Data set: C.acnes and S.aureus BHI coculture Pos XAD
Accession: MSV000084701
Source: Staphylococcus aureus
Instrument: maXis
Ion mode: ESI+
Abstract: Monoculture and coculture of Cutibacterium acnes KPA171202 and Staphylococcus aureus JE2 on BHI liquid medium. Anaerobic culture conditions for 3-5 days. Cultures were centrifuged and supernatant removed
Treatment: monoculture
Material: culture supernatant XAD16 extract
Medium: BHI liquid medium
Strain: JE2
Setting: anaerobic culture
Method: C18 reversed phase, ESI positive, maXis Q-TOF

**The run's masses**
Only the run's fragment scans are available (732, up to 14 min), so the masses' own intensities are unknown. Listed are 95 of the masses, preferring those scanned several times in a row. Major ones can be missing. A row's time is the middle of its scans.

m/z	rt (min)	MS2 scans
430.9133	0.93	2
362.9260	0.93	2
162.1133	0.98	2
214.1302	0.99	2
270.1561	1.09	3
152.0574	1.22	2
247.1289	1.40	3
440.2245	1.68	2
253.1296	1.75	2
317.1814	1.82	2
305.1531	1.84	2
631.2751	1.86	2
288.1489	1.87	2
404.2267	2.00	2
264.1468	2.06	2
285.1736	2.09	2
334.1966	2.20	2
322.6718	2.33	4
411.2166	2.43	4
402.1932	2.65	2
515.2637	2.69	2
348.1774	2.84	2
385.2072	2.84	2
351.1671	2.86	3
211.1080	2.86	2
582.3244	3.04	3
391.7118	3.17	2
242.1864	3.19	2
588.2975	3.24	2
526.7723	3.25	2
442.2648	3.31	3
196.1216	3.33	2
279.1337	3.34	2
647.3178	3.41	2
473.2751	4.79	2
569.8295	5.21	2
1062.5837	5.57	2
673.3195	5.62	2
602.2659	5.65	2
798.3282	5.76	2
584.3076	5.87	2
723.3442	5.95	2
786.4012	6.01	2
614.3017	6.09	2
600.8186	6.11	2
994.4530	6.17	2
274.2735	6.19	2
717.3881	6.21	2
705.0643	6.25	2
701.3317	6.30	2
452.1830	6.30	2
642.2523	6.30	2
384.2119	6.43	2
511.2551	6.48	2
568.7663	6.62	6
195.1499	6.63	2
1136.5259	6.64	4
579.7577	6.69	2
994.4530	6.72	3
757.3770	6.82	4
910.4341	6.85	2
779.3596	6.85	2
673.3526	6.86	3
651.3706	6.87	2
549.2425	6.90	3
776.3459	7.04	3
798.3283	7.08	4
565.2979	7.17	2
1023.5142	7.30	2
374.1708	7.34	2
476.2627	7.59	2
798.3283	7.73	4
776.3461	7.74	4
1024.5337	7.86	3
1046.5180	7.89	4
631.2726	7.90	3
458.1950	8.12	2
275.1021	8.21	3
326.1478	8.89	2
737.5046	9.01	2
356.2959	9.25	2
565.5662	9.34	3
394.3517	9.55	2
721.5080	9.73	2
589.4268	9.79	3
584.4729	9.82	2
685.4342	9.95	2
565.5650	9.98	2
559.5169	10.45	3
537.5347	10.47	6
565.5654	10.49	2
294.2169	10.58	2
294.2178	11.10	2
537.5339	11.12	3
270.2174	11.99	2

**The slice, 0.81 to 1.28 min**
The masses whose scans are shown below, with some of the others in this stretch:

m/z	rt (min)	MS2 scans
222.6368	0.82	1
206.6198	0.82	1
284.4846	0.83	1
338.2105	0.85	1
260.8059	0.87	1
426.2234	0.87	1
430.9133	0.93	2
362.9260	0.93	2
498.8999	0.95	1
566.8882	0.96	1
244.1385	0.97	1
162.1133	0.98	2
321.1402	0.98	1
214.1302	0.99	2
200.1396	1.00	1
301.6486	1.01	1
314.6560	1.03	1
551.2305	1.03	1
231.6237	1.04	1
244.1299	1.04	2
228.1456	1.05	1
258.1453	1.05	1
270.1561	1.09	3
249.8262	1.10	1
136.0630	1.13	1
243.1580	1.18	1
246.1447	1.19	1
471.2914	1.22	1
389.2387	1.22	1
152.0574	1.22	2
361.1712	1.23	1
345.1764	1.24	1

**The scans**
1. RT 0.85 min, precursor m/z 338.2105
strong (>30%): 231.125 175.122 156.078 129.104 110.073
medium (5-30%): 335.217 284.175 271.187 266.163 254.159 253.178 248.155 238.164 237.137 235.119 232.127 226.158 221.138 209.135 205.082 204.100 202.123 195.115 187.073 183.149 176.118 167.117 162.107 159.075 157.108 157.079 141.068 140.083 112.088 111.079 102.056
Unknown.

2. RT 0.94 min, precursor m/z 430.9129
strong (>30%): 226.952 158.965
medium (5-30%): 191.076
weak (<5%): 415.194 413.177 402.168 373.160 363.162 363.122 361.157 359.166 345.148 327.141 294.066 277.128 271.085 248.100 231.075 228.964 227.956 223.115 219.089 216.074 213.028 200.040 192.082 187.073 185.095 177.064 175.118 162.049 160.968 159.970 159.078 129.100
Likely salt cluster ion. (p = 0.95)

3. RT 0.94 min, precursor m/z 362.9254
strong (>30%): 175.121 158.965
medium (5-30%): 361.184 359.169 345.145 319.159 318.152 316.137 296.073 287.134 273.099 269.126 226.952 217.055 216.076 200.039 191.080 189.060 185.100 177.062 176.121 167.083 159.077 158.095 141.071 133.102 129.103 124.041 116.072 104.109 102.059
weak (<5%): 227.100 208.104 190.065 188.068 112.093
Likely salt cluster ion. This scan alone may not settle the call. (p = 0.94)

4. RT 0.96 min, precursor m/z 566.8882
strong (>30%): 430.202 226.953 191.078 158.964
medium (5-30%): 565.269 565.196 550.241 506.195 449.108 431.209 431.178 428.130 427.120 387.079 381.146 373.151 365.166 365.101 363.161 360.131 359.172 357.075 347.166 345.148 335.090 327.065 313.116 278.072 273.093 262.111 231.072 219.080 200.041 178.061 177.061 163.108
Likely salt cluster ion. This scan alone may not settle the call. (p = 0.73)

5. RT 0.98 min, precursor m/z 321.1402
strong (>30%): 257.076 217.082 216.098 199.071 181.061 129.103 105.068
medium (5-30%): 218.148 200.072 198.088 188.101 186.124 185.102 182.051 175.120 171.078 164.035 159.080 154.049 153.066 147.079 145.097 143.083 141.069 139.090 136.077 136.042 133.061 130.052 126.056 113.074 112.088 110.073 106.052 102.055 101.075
Ion C11H21N4O7+, likely [M+H]+ of C11H20N4O7; structure open. (p = 0.96). Likely class: Polypeptides.
Candidates for C11H20N4O7 [M+H]+, with the chance of each: Ser-Gln-Ser, NC(=O)CCC(NC(=O)C(N)CO)C(=O)NC(CO)C(=O)O: 35%; not listed: 65%

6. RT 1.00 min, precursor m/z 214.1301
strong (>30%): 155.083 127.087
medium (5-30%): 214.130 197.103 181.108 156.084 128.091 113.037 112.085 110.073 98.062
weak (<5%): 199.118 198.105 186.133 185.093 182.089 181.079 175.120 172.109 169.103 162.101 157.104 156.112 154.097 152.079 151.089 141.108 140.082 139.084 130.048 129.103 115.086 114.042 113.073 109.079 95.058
Tentative composition C8H16N5O2+. This spectrum alone may not be enough to confirm it.

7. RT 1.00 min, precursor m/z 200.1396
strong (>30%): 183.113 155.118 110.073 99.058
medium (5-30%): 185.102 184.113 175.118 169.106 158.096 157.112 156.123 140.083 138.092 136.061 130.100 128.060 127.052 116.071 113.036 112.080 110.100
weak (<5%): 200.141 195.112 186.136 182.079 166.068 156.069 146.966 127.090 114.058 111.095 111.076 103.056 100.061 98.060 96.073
Tentative composition C9H18N3O2+. This spectrum alone may not be enough to confirm it.

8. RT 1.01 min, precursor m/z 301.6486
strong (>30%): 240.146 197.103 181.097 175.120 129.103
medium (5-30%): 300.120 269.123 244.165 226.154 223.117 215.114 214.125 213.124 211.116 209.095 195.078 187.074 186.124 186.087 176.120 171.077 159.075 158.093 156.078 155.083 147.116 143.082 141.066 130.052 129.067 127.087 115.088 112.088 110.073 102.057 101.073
No annotation.

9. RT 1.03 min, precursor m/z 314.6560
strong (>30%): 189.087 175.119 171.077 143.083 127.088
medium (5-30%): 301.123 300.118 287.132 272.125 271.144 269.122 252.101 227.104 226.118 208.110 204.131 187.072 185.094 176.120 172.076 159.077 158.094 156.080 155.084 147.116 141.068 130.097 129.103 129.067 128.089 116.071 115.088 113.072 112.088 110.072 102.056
Fragments with one fitting formula: 102.056 C4H8NO2+.

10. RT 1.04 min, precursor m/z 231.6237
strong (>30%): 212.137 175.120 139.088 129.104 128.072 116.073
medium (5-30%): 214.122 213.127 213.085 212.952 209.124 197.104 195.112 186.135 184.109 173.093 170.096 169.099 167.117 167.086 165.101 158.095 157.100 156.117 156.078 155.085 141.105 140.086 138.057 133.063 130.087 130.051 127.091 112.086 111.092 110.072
Not annotated.

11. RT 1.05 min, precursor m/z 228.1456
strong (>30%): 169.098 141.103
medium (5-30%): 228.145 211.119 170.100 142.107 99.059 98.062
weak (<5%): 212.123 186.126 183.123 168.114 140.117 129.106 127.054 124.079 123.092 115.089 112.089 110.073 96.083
Tentative composition C9H18N5O2+. This spectrum alone may not be enough to confirm it.

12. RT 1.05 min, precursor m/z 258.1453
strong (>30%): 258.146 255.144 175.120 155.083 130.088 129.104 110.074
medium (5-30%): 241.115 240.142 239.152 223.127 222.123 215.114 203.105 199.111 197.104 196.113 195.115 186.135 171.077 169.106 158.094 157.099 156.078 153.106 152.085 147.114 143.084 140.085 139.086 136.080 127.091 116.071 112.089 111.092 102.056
Tentative composition C11H20N3O4+. This scan alone may not settle the call. Some main peaks are unassigned, so the spectrum may be mixed.

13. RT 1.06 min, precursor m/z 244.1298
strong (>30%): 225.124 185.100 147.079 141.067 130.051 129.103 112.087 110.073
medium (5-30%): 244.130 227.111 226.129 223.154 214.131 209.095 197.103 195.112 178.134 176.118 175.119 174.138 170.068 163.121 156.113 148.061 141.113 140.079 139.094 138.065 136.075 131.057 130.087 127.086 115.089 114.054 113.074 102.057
Losses from the precursor: C5H7NO3 to 115.089, C5H8O4 to 112.087. Fragments with one fitting formula: 138.065 C6H8N3O+, 114.054 C5H8NO2+.

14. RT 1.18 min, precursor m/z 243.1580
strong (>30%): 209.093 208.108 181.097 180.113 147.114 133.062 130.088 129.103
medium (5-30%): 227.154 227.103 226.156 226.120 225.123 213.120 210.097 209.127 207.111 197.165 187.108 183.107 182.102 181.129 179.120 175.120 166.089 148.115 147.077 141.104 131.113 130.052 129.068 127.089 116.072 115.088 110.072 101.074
Unassigned.

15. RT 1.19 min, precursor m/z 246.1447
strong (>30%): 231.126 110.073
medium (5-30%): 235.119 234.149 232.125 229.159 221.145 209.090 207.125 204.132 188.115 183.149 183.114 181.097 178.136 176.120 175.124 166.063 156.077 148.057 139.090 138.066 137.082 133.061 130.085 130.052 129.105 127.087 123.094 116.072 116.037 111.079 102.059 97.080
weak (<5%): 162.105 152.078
Ion C10H20N3O4+, likely [M+H]+ of C10H19N3O4; structure open. (p = 0.90)

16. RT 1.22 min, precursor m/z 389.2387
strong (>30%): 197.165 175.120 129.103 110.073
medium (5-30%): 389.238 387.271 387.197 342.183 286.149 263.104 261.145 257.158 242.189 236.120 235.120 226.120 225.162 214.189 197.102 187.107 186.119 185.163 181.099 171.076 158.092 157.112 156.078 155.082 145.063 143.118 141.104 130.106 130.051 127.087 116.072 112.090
Ion C17H33N4O6+, likely [M+H]+ of C17H32N4O6; structure open. (p = 0.93) Likely class: Polypeptides.

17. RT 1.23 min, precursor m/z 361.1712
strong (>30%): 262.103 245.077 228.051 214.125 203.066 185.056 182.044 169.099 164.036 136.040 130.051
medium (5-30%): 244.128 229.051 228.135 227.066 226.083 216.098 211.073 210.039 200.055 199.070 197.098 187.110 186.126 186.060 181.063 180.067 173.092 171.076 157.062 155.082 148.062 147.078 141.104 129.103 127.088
Tentatively Val-Asn-Glu, CC(C)C(N)C(=O)NC(CC(N)=O)C(=O)NC(CCC(=O)O)C(=O)O or a related isomer (C14H24N4O7, [M+H]+). (p = 0.50)

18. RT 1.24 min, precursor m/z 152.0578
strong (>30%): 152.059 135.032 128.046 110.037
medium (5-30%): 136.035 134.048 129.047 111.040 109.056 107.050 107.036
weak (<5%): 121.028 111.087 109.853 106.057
Losses from the precursor: NH3 to 135.032, H2O to 134.048, CH3NO to 107.036. Fragments with one fitting formula: 107.050 C7H7O+.

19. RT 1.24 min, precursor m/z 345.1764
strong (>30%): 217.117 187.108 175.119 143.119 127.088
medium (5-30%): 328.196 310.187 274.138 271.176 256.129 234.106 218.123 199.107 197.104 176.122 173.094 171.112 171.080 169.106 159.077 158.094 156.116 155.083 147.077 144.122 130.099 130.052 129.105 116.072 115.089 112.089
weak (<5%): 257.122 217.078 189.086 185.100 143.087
Ion C14H25N4O6+, likely [M+H]+ of C14H24N4O6; structure open. This scan alone may not settle the call. (p = 0.74)

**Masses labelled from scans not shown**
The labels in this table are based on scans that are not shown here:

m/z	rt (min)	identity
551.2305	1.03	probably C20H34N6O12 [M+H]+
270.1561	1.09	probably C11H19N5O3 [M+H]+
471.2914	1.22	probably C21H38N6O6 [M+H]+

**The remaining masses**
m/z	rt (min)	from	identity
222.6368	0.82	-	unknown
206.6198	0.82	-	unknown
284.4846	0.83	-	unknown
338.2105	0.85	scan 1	unknown
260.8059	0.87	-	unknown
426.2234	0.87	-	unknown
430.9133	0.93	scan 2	probably a salt cluster ion
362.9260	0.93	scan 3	probably a salt cluster ion
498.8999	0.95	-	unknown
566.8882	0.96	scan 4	probably a salt cluster ion
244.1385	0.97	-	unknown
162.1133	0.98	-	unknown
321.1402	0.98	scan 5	probably C11H20N4O7 [M+H]+
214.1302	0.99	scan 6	tentatively C8H16N5O2+
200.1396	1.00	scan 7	tentatively C9H18N3O2+
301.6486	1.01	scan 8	unknown
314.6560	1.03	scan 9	unknown
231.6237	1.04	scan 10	unknown
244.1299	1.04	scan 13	unknown
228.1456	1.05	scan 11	tentatively C9H18N5O2+
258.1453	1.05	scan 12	tentatively C11H20N3O4+ (the spectrum may be mixed)
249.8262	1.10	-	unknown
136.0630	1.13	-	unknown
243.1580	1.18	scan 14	unknown
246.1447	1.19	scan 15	probably C10H19N3O4 [M+H]+
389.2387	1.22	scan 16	probably C17H32N4O6 [M+H]+
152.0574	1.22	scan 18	unknown
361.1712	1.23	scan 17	tentatively Val-Asn-Glu or an isomer, C14H24N4O7 [M+H]+
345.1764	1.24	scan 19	probably C14H24N4O6 [M+H]+